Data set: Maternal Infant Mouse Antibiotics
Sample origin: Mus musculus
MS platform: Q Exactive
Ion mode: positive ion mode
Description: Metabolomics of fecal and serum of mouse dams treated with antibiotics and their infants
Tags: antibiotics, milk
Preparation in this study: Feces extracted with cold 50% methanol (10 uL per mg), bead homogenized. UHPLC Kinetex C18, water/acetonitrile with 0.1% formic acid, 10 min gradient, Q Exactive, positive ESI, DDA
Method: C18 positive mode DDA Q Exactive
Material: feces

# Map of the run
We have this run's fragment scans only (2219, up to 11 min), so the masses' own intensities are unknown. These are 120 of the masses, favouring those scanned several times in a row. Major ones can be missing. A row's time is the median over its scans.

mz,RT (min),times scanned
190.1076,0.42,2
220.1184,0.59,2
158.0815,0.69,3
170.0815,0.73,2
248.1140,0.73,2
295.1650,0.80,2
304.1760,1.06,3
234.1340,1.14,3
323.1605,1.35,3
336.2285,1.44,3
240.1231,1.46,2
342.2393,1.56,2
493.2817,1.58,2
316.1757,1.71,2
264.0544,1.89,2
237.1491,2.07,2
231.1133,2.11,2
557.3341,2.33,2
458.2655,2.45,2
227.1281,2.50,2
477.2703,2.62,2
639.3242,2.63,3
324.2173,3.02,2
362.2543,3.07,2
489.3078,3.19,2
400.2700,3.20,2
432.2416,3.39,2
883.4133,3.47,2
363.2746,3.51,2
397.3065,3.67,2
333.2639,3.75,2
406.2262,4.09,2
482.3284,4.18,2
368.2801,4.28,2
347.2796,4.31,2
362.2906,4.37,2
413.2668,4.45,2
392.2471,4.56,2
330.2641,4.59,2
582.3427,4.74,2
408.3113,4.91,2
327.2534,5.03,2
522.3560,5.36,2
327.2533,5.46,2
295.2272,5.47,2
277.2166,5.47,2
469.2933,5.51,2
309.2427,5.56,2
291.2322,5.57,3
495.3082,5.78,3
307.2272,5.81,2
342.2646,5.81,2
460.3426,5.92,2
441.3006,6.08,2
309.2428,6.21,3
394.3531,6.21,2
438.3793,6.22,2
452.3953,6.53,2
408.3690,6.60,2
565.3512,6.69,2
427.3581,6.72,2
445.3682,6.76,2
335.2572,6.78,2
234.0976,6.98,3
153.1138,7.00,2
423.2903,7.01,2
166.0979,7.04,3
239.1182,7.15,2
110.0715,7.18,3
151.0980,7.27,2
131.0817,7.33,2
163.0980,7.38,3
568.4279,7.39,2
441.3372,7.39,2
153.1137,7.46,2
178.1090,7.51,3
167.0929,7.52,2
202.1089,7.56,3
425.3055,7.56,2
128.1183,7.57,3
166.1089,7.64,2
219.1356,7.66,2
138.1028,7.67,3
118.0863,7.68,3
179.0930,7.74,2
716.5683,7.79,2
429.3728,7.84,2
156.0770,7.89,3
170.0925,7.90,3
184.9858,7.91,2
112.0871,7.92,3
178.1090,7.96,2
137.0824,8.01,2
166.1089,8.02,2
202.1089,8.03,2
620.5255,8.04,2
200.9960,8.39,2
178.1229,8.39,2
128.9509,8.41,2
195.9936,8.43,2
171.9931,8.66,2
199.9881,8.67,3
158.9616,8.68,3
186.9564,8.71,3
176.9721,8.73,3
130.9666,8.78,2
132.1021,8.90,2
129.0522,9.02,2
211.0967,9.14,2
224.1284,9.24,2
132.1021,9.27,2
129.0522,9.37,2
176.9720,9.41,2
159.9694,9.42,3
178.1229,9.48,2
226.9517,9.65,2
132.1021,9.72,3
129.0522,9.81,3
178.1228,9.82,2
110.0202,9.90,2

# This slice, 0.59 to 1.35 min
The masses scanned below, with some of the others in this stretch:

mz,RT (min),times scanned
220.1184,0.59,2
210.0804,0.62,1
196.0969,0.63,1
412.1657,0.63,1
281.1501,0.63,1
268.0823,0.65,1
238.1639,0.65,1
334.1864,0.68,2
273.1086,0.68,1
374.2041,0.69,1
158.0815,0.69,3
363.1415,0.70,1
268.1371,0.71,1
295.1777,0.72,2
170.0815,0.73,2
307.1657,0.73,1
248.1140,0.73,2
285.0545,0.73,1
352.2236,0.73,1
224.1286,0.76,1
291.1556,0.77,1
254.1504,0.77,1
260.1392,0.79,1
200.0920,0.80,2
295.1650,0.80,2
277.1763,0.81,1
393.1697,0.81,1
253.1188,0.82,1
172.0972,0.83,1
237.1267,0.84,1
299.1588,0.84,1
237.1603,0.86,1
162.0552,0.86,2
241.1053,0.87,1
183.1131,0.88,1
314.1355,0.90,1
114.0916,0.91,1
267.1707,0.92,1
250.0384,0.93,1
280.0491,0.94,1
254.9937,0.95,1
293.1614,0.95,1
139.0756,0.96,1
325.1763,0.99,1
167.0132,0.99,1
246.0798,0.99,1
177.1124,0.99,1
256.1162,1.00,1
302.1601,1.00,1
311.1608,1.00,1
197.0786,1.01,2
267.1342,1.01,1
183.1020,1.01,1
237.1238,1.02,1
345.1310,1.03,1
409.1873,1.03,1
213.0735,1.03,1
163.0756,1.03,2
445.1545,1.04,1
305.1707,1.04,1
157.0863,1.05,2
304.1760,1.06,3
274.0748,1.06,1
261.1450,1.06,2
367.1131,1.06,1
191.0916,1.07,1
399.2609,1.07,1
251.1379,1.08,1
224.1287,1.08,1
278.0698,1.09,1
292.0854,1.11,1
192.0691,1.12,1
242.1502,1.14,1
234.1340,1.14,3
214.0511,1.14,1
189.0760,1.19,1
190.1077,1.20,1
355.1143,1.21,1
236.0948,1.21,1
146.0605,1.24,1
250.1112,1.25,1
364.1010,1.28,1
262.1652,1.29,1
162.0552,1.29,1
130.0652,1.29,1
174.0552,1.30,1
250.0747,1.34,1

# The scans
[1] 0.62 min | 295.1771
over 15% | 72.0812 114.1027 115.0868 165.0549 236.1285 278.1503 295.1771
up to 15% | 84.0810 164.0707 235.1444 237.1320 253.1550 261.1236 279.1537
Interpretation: Ion C14H23N4O3+, likely [M+H]+ of C14H22N4O3; structure open. (p = 0.86).
Chance of each structure for C14H22N4O3 [M+H]+:
- N=C(N)NCCCCNC(=O)CCc1cc(O)cc(O)c1 (in silico), p=17%
- something else, p=83%
Annotated peaks:
- m/z 72.0812 C4H10N+
- m/z 84.0810 C5H10N+
- m/z 114.1027 C5H12N3+
- m/z 115.0868 C5H11N2O+
- m/z 164.0707 C9H10NO2+
- m/z 165.0549 C9H9O3+
- m/z 235.1444 C13H19N2O2+
- m/z 236.1285 C13H18NO3+
- m/z 253.1550 C13H21N2O3+
- m/z 278.1503 C14H20N3O3+
- m/z 295.1771 C14H23N4O3+ (precursor)

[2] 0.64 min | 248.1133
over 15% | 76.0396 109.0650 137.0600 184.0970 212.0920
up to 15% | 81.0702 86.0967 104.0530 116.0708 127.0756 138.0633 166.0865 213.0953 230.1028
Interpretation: Ion C10H18NO6+, likely [M+H]+ of C10H17NO6; structure open. (p = 0.98).
Annotated peaks:
- m/z 76.0396 C2H6NO2+
- m/z 81.0702 C6H9+
- m/z 86.0967 C5H12N+
- m/z 109.0650 C7H9O+
- m/z 116.0708 C5H10NO2+
- m/z 127.0756 C7H11O2+
- m/z 137.0600 C8H9O2+
- m/z 166.0865 C9H12NO2+
- m/z 184.0970 C9H14NO3+
- m/z 212.0920 C10H14NO4+
- m/z 230.1028 C10H16NO5+

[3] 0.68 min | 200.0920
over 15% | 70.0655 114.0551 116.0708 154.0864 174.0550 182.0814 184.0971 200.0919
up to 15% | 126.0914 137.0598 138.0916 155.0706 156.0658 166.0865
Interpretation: Ion C9H14NO4+, likely [M+H]+ of C9H13NO4; structure open. (p = 0.82).
Chance of each structure for C9H13NO4 [M+H]+:
- 1-(2-oxobutanoyl)pyrrolidine-2-carboxylic acid, CCC(=O)C(=O)N1CCCC1C(=O)O, p=22%
- 1-(3-oxobutanoyl)pyrrolidine-2-carboxylic acid, CC(=O)CC(=O)N1CCCC1C(=O)O (in silico), p=14%
- 1-prop-2-enoxycarbonylpyrrolidine-2-carboxylic acid, C=CCOC(=O)N1CCCC1C(=O)O, p=4%
- something else, p=60%
Annotated peaks:
- m/z 70.0655 C4H8N+
- m/z 114.0551 C5H8NO2+
- m/z 116.0708 C5H10NO2+
- m/z 126.0914 C7H12NO+
- m/z 137.0598 C8H9O2+
- m/z 138.0916 C8H12NO+
- m/z 154.0864 C8H12NO2+
- m/z 155.0706 C8H11O3+
- m/z 156.0658 C7H10NO3+
- m/z 182.0814 C9H12NO3+
- m/z 200.0919 C9H14NO4+ (precursor)

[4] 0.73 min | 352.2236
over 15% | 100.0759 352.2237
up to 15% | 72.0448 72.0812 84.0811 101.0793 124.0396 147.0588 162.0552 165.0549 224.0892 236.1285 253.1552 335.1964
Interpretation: Ion C18H30N3O4+, likely [M+H]+ of C18H29N3O4; structure open. (p = 0.93).
Chance of each structure for C18H29N3O4 [M+H]+:
- CC(=O)NCCCNCCCCNC(=O)CCc1ccc(O)c(O)c1 (in silico), p=19%
- something else, p=81%
Annotated peaks:
- m/z 72.0812 C4H10N+
- m/z 100.0759 C5H10NO+
- m/z 236.1285 C13H18NO3+
- m/z 352.2237 C18H30N3O4+ (precursor)

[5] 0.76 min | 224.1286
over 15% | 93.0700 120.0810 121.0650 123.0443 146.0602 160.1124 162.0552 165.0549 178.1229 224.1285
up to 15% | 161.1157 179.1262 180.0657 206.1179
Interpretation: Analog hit: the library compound | CC(O)CNC(Cc1ccc(O)cc1)C(=O)O | [M+H]+ | delta -15.9949 | -O. 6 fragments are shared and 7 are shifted. Likely C12H17NO3, observed as [M+H]+. The formula is firmer than the structure.
Annotated peaks:
- m/z 120.0810 C8H10N+
- m/z 121.0650 C8H9O+
- m/z 123.0443 C7H7O2+
- m/z 160.1124 C11H14N+
- m/z 165.0549 C9H9O3+
- m/z 178.1229 C11H16NO+
- m/z 206.1179 C12H16NO2+
- m/z 224.1285 C12H18NO3+ (precursor)

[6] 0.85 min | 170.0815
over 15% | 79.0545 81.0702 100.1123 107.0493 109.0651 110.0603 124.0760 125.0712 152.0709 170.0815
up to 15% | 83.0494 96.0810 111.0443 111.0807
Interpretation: The ion is C8H12NO3+. (p = 0.99).
Annotated peaks:
- m/z 79.0545 C6H7+
- m/z 81.0702 C6H9+
- m/z 83.0494 C5H7O+
- m/z 96.0810 C6H10N+
- m/z 107.0493 C7H7O+
- m/z 109.0651 C7H9O+
- m/z 110.0603 C6H8NO+
- m/z 111.0443 C6H7O2+
- m/z 111.0807 C7H11O+
- m/z 124.0760 C7H10NO+
- m/z 152.0709 C8H10NO2+
- m/z 170.0815 C8H12NO3+ (precursor)

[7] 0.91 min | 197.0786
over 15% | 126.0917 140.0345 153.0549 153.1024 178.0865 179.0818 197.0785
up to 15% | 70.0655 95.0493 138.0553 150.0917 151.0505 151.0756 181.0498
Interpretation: Fragments with one fitting formula: 153.0549 C8H9O3+, 140.0345 C6H6NO3+, 138.0553 C7H8NO2+.

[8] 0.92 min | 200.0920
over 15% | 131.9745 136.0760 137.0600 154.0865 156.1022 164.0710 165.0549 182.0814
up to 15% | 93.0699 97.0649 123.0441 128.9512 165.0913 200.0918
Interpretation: The ion is C9H14NO4+. (p = 0.99).
Annotated peaks:
- m/z 93.0699 C7H9+
- m/z 97.0649 C6H9O+
- m/z 123.0441 C7H7O2+
- m/z 136.0760 C8H10NO+
- m/z 137.0600 C8H9O2+
- m/z 154.0865 C8H12NO2+
- m/z 156.1022 C8H14NO2+
- m/z 164.0710 C9H10NO2+
- m/z 165.0549 C9H9O3+
- m/z 182.0814 C9H12NO3+
- m/z 200.0918 C9H14NO4+ (precursor)

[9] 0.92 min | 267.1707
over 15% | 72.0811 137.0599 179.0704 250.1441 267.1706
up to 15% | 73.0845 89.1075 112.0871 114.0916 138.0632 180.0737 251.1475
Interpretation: Likely COc1cc(CCC(=O)NCCCCN)ccc1O (C14H22N2O3, [M+H]+). (p = 0.76).
Chance of each structure for C14H22N2O3 [M+H]+:
- COc1cc(CCC(=O)NCCCCN)ccc1O, p=76%
- something else, p=24%
Annotated peaks:
- m/z 72.0811 C4H10N+
- m/z 137.0599 C8H9O2+
- m/z 179.0704 C10H11O3+
- m/z 250.1441 C14H20NO3+
- m/z 267.1706 C14H23N2O3+ (precursor)

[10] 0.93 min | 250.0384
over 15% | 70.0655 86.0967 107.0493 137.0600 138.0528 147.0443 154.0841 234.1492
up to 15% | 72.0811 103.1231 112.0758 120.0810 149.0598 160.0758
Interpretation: Fragments with one fitting formula: 112.0758 C6H10NO+, 107.0493 C7H7O+, 72.0811 C4H10N+, 70.0655 C4H8N+. Often a marker: 70.0655 (proline immonium); isomers are possible.

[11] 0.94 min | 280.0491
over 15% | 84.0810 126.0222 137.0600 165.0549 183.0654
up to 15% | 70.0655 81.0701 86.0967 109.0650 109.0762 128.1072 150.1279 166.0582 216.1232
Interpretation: Ion formula probably C9H14NO7S+. (p = 0.82).
Chance of each structure for C9H10O7S [M+NH4]+:
- 3-(3-hydroxy-5-sulfooxyphenyl)propanoic acid, O=C(O)CCc1cc(O)cc(OS(=O)(=O)O)c1, p=14%
- 3-(3,5-dihydroxyphenyl)-1-propanoic acid sulphate, O=C(CCc1cc(O)cc(O)c1)OS(=O)(=O)O, p=6%
- something else, p=80%
Annotated peaks:
- m/z 81.0701 C6H9+
- m/z 109.0650 C7H9O+
- m/z 137.0600 C8H9O2+
- m/z 183.0654 C9H11O4+

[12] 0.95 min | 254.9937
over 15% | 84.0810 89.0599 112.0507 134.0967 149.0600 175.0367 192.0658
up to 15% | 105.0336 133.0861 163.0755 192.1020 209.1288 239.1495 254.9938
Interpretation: Precursor loses SO3 to 175.0367.

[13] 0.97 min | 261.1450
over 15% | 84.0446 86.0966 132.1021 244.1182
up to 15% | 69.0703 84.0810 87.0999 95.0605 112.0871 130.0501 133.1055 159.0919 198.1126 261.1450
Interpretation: Level 3: C11H20N2O5 | [M+H]+ | gamma-Glutamylleucine or isomer | CC(C)CC(N=C(O)CCC(N)C(=O)O)C(=O)O.
Annotated peaks:
- m/z 84.0446 C4H6NO+
- m/z 86.0966 C5H12N+
- m/z 130.0501 C5H8NO3+
- m/z 132.1021 C6H14NO2+
- m/z 198.1126 C10H16NO3+
- m/z 244.1182 C11H18NO5+
- m/z 261.1450 C11H21N2O5+ (precursor)

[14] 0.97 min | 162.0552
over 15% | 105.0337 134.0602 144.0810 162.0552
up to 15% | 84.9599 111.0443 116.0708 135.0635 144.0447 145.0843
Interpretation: The ion is C9H8NO2+. (p = 1.00).
Annotated peaks:
- m/z 105.0337 C7H5O+
- m/z 134.0602 C8H8NO+
- m/z 162.0552 C9H8NO2+ (precursor)

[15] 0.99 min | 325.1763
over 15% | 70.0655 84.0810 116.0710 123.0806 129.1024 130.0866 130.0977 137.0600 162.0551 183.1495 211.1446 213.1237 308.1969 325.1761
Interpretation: Ion C16H25N2O5+, likely [M+H]+ of C16H24N2O5; structure open. (p = 0.86).
Chance of each structure for C16H24N2O5 [M+H]+:
- COc1cc(CCC(=O)NC(CCCCN)C(=O)O)ccc1O (in silico), p=9%
- COc1ccc(CCC(=O)NC(CCCCN)C(=O)O)cc1O (in silico), p=3%
- something else, p=88%
Annotated peaks:
- m/z 70.0655 C4H8N+
- m/z 84.0810 C5H10N+
- m/z 116.0710 C5H10NO2+
- m/z 123.0806 C8H11O+
- m/z 129.1024 C6H13N2O+
- m/z 130.0866 C6H12NO2+
- m/z 137.0600 C8H9O2+
- m/z 162.0551 C9H8NO2+
- m/z 183.1495 C10H19N2O+
- m/z 211.1446 C11H19N2O2+
- m/z 213.1237 C10H17N2O3+
- m/z 325.1761 C16H25N2O5+ (precursor)

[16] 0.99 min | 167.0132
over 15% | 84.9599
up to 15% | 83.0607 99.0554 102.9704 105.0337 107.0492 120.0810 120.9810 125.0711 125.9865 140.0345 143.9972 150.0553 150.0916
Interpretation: Reads as calcium adduct ion (CaC5H7N2O2+). (p = 0.86)

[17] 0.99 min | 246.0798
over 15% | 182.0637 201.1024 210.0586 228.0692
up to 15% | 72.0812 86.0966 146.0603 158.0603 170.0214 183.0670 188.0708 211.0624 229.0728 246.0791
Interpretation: Ion C10H16NO4S+, likely [M+H]+ of C10H15NO4S; structure open. (p = 0.73).
Annotated peaks:
- m/z 86.0966 C5H12N+
- m/z 158.0603 C10H8NO+
- m/z 182.0637 C9H12NOS+
- m/z 210.0586 C10H12NO2S+
- m/z 228.0692 C10H14NO3S+
- m/z 246.0791 C10H16NO4S+ (precursor)

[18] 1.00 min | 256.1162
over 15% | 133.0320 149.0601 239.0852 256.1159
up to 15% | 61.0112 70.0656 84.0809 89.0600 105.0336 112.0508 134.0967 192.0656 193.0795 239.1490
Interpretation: The ion is C10H19NNaO5+. This ion alone may not settle the call.

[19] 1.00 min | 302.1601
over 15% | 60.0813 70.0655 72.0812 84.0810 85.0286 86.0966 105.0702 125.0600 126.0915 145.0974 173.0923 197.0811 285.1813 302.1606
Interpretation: Fragments are those of a acylcarnitine. Mass fits CAR 7:2;O2, C14H23NO6, as [M+H]+.
Annotated peaks:
- m/z 60.0813 C3H10N+
- m/z 70.0655 C4H8N+
- m/z 72.0812 C4H10N+
- m/z 84.0810 C5H10N+
- m/z 85.0286 C4H5O2+
- m/z 86.0966 C5H12N+
- m/z 105.0702 C8H9+
- m/z 125.0600 C7H9O2+
- m/z 126.0915 C7H12NO+
- m/z 197.0811 C10H13O4+
- m/z 302.1606 C14H24NO6+ (precursor)

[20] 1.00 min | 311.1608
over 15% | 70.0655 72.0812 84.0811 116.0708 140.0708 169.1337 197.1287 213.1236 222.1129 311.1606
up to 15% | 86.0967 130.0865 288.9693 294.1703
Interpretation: Ion formula probably C15H23N2O5+. (p = 0.76).
Annotated peaks:
- m/z 70.0655 C4H8N+
- m/z 72.0812 C4H10N+
- m/z 84.0811 C5H10N+
- m/z 86.0967 C5H12N+
- m/z 116.0708 C5H10NO2+
- m/z 130.0865 C6H12NO2+
- m/z 140.0708 C7H10NO2+
- m/z 169.1337 C9H17N2O+
- m/z 197.1287 C10H17N2O2+
- m/z 213.1236 C10H17N2O3+
- m/z 222.1129 C12H16NO3+
- m/z 311.1606 C15H23N2O5+ (precursor)

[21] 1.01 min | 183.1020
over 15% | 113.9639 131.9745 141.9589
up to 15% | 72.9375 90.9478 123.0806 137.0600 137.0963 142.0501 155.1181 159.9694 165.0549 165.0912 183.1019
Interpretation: Reads as inorganic or metal-containing ion. (p = 0.80)

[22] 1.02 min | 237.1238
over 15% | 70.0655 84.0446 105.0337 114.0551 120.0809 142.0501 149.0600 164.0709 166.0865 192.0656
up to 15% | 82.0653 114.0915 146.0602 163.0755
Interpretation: [M+H]+ of C12H16N2O3; a weak lead is Ala-phe, CC(N)C(=O)NC(Cc1ccccc1)C(=O)O or something close to it. (p = 0.51).
Chance of each structure for C12H16N2O3 [M+H]+:
- Ala-phe, CC(N)C(=O)NC(Cc1ccccc1)C(=O)O, p=10%
- something else, p=90%
Annotated peaks:
- m/z 70.0655 C4H8N+
- m/z 82.0653 C5H8N+
- m/z 84.0446 C4H6NO+
- m/z 105.0337 C7H5O+
- m/z 114.0551 C5H8NO2+
- m/z 114.0915 C6H12NO+
- m/z 120.0809 C8H10N+
- m/z 142.0501 C6H8NO3+
- m/z 146.0602 C9H8NO+
- m/z 149.0600 C9H9O2+
- m/z 163.0755 C10H11O2+
- m/z 164.0709 C9H10NO2+
- m/z 166.0865 C9H12NO2+
- m/z 192.0656 C10H10NO3+

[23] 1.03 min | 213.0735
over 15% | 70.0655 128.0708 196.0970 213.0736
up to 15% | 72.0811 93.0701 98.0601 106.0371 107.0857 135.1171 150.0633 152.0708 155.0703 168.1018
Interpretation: Fragments with one fitting formula: 70.0655 C4H8N+. Often a marker: 70.0655 (proline immonium); isomers are possible.

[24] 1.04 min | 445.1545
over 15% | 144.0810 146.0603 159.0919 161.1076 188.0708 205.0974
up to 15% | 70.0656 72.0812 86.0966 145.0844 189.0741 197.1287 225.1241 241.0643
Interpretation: Candidate ion formulas, none certain: C21H25N4O5S+ 0.80. The first would be C21H24N4O5S as [M+H]+. Assuming C21H25N4O5S+: fragment formulas: 225.1241 C11H17N2O3+, 205.0974 C11H13N2O2+, 197.1287 C10H17N2O2+, 188.0708 C11H10NO2+, 161.1076 C10H13N2+, 159.0919 C10H11N2+, 146.0603 C9H8NO+, 144.0810 C10H10N+, 86.0966 C5H12N+, 72.0812 C4H10N+, 70.0656 C4H8N+.

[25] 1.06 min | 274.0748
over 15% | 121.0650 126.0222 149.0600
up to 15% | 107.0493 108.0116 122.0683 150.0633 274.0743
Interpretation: Ion C11H16NO5S+, likely [M+H]+ of C11H15NO5S; structure open. (p = 1.00).
Chance of each structure for C11H15NO5S [M+H]+:
- O=C(CCc1cccc(O)c1)NCCS(=O)(=O)O (in silico), p=19%
- something else, p=81%
Annotated peaks:
- m/z 107.0493 C7H7O+
- m/z 108.0116 C2H6NO2S+
- m/z 121.0650 C8H9O+
- m/z 126.0222 C2H8NO3S+
- m/z 149.0600 C9H9O2+
- m/z 274.0743 C11H16NO5S+ (precursor)

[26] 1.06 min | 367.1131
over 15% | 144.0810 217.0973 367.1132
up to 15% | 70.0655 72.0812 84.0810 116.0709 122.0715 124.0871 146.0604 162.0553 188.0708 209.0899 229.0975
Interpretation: Fragments with one fitting formula: 144.0810 C10H10N+, 124.0871 C6H10N3+, 122.0715 C6H8N3+, 116.0709 C5H10NO2+, 84.0810 C5H10N+, 72.0812 C4H10N+, 70.0655 C4H8N+. Often a marker: 84.0810 (lysine or pipecolate immonium), 70.0655 (proline immonium); isomers are possible.

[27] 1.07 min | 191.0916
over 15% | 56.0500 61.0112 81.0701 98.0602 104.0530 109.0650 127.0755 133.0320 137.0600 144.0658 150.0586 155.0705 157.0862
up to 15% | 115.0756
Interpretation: The ion is C8H15O5+. This ion alone may not settle the call. Much of the strong signal is not assigned to this ion.

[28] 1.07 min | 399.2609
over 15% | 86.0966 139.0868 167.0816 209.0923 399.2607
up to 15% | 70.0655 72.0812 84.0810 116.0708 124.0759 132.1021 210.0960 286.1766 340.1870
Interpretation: Candidate ion formulas, none certain: C19H35N4O5+ 0.46. Precursor loses C3H9N to 340.1870. Fragments with one fitting formula: 167.0816 C8H11N2O2+, 139.0868 C7H11N2O+, 132.1021 C6H14NO2+, 116.0708 C5H10NO2+, 86.0966 C5H12N+, 84.0810 C5H10N+, 72.0812 C4H10N+, 70.0655 C4H8N+. Often a marker: 86.0966 (leucine or isoleucine immonium), 70.0655 (proline immonium); isomers are possible.

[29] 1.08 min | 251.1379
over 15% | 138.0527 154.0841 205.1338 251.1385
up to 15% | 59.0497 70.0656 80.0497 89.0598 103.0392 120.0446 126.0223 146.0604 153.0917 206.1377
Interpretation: Fragments with one fitting formula: 103.0392 C4H7O3+, 89.0598 C4H9O2+, 80.0497 C5H6N+, 70.0656 C4H8N+.

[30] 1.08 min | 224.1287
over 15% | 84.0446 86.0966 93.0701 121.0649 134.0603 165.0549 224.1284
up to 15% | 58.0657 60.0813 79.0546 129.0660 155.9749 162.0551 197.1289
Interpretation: The ion is C12H18NO3+. (p = 0.95).
Annotated peaks:
- m/z 58.0657 C3H8N+
- m/z 60.0813 C3H10N+
- m/z 79.0546 C6H7+
- m/z 84.0446 C4H6NO+
- m/z 86.0966 C5H12N+
- m/z 93.0701 C7H9+
- m/z 121.0649 C8H9O+
- m/z 134.0603 C8H8NO+
- m/z 162.0551 C9H8NO2+
- m/z 165.0549 C9H9O3+
- m/z 224.1284 C12H18NO3+ (precursor)

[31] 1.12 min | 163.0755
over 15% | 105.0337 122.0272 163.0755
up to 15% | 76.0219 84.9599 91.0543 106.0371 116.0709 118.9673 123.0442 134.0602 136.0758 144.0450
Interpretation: Ion C10H11O2+, likely [M+H]+ of C10H10O2; structure open. (p = 0.99).
Chance of each structure for C10H10O2 [M+H]+:
- Allyl benzoate, C=CCOC(=O)c1ccccc1, p=34%
- 1-cyclopenta-2,4-dien-1-ylidene-5-hydroxypent-3-en-2-one, O=C(C=CCO)C=C1C=CC=C1, p=20%
- Benzoylacetone, CC(=O)CC(=O)c1ccccc1, p=18%
- something else, p=28%
Annotated peaks:
- m/z 105.0337 C7H5O+
- m/z 163.0755 C10H11O2+ (precursor)

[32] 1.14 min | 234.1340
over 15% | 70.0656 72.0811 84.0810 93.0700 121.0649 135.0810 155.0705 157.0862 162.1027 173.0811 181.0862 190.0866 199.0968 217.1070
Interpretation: The ion is C10H20NO5+. (p = 0.99).
Annotated peaks:
- m/z 70.0656 C4H8N+
- m/z 72.0811 C4H10N+
- m/z 84.0810 C5H10N+
- m/z 93.0700 C7H9+
- m/z 121.0649 C8H9O+
- m/z 135.0810 C9H11O+
- m/z 155.0705 C8H11O3+
- m/z 157.0862 C8H13O3+
- m/z 173.0811 C8H13O4+
- m/z 181.0862 C10H13O3+
- m/z 199.0968 C10H15O4+
- m/z 217.1070 C10H17O5+

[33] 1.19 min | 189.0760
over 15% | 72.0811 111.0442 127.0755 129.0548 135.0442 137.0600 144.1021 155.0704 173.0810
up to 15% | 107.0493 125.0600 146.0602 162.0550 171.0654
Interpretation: The ion is C8H13O5+.

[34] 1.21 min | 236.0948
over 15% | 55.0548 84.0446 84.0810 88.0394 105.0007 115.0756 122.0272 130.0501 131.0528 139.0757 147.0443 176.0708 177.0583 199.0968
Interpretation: Ion formula probably C12H14NO4+. (p = 0.81).
Annotated peaks:
- m/z 55.0548 C4H7+
- m/z 84.0446 C4H6NO+
- m/z 84.0810 C5H10N+
- m/z 88.0394 C3H6NO2+
- m/z 115.0756 C6H11O2+
- m/z 130.0501 C5H8NO3+
- m/z 139.0757 C8H11O2+
- m/z 147.0443 C9H7O2+
- m/z 176.0708 C10H10NO2+

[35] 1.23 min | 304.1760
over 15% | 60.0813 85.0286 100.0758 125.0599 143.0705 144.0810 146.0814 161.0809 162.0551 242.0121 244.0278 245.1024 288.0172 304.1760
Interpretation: [M+H]+ of CAR 7:1;O2, C14H25NO6 (rule-based lipid annotation).
Annotated peaks:
- m/z 60.0813 C3H10N+
- m/z 85.0286 C4H5O2+
- m/z 100.0758 C5H10NO+
- m/z 125.0599 C7H9O2+
- m/z 143.0705 C7H11O3+
- m/z 144.0810 C10H10N+
- m/z 146.0814 C6H12NO3+
- m/z 161.0809 C7H13O4+
- m/z 162.0551 C9H8NO2+
- m/z 245.1024 C11H17O6+
- m/z 304.1760 C14H26NO6+ (precursor)

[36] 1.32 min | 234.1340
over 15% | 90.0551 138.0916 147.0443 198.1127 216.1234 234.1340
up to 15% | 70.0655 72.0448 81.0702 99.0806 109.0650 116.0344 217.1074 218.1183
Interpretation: Ion C10H20NO5+, likely [M+H]+ of C10H19NO5; structure open. (p = 0.72).
Chance of each structure for C10H19NO5 [M+H]+:
- CC(O)C(C)(C)C(O)C(=O)NCCC(=O)O, p=26%
- something else, p=74%
Annotated peaks:
- m/z 70.0655 C4H8N+
- m/z 72.0448 C3H6NO+
- m/z 81.0702 C6H9+
- m/z 90.0551 C3H8NO2+
- m/z 99.0806 C6H11O+
- m/z 109.0650 C7H9O+
- m/z 116.0344 C4H6NO3+
- m/z 138.0916 C8H12NO+
- m/z 198.1127 C10H16NO3+
- m/z 216.1234 C10H18NO4+
- m/z 217.1074 C10H17O5+
- m/z 234.1340 C10H20NO5+ (precursor)

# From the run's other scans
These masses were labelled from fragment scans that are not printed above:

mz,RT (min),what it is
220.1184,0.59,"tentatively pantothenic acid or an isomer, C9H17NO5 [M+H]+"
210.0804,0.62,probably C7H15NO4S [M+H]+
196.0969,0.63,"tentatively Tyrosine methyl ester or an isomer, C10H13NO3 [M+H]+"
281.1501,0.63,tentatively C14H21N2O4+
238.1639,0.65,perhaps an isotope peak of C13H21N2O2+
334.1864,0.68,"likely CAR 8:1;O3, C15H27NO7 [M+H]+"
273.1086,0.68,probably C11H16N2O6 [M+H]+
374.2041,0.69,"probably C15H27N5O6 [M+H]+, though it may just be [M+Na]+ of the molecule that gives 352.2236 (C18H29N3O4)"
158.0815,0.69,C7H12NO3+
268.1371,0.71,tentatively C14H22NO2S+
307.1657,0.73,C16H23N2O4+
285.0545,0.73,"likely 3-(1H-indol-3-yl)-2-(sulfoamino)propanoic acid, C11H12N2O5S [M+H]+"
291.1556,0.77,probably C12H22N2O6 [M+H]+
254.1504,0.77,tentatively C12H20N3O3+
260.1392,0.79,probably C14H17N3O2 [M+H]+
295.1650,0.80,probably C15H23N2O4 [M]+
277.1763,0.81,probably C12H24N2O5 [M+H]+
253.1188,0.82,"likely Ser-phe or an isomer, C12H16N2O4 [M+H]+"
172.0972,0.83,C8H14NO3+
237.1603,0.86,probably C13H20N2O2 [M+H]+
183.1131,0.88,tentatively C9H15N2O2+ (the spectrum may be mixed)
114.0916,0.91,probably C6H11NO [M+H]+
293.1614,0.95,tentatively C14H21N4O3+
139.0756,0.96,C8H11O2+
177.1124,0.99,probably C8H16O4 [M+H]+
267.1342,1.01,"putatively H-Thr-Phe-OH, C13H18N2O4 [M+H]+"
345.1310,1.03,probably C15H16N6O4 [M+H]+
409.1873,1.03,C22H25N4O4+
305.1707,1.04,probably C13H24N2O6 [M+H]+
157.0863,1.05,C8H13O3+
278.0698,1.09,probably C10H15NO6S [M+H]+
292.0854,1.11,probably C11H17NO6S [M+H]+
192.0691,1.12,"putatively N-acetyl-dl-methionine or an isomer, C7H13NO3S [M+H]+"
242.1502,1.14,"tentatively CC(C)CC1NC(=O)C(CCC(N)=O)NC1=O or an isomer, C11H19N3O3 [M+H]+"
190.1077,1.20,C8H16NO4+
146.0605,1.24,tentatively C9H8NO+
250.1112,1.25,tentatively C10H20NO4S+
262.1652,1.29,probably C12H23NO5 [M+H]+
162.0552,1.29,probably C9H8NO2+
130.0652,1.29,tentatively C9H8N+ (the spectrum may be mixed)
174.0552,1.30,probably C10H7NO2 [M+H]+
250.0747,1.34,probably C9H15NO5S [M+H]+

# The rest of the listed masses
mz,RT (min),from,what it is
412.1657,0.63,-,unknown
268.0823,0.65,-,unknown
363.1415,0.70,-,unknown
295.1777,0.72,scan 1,probably C14H22N4O3 [M+H]+
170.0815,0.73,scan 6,C8H12NO3+
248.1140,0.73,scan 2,probably C10H17NO6 [M+H]+
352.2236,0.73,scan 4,probably C18H29N3O4 [M+H]+
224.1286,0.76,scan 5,probably C12H17NO3 [M+H]+
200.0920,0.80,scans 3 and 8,probably C9H13NO4 [M+H]+
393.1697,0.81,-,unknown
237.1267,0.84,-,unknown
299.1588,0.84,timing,probably [M+Na]+ of the molecule that gives 277.1763 (C12H24N2O5)
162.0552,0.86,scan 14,C9H8NO2+
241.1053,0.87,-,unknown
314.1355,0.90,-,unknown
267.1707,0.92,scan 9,"likely COc1cc(CCC(=O)NCCCCN)ccc1O, C14H22N2O3 [M+H]+"
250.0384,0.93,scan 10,unknown
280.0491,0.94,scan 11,tentatively C9H14NO7S+
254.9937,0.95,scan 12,unknown
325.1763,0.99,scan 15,probably C16H24N2O5 [M+H]+
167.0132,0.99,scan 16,probably a calcium adduct ion
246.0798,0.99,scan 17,probably C10H15NO4S [M+H]+
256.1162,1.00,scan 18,probably C10H19NNaO5+
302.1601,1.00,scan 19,"CAR 7:2;O2, C14H23NO6 [M+H]+"
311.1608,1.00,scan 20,tentatively C15H23N2O5+
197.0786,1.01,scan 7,unknown
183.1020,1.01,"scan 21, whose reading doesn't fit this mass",unknown
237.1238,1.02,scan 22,"tentatively Ala-phe or an isomer, C12H16N2O3 [M+H]+"
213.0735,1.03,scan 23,unknown
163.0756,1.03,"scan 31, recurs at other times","probably C10H10O2 [M+H]+ (perhaps background, or a peak's tail)"
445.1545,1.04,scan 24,unknown
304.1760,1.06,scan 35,"CAR 7:1;O2, C14H25NO6 [M+H]+"
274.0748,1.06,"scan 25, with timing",probably [M+H-H2O]+ of the molecule that gives 292.0854 (C11H17NO6S)
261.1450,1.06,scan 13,"tentatively gamma-Glutamylleucine or an isomer, C11H20N2O5 [M+H]+"
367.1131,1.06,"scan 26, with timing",probably [M+Na]+ of the molecule that gives 345.1310 (C15H16N6O4)
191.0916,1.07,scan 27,probably C8H15O5+ (the spectrum may be mixed)
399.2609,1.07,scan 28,unknown
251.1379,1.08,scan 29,unknown
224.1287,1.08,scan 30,C12H18NO3+
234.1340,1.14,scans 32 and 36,probably C10H19NO5 [M+H]+
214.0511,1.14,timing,probably [M+Na]+ of the molecule that gives 192.0691 (putatively N-acetyl-dl-methionine or an isomer)
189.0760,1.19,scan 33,probably C8H13O5+
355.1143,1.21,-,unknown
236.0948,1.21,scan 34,tentatively C12H14NO4+
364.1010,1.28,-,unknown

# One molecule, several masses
- At 0.81 min, 2 masses probably come from one molecule, C12H24N2O5: 277.1763 [M+H]+ and 299.1588 [M+Na]+.
- At 1.03 min, 2 masses probably come from one molecule, C15H16N6O4: 345.1310 [M+H]+ and 367.1131 [M+Na]+.
- At 1.11 min, 2 masses probably come from one molecule, C11H17NO6S: 292.0854 [M+H]+ and 274.0748 [M+H-H2O]+.
- At 1.12 min, 2 masses probably come from one molecule, putatively N-acetyl-dl-methionine or an isomer (C7H13NO3S): 192.0691 [M+H]+ and 214.0511 [M+Na]+.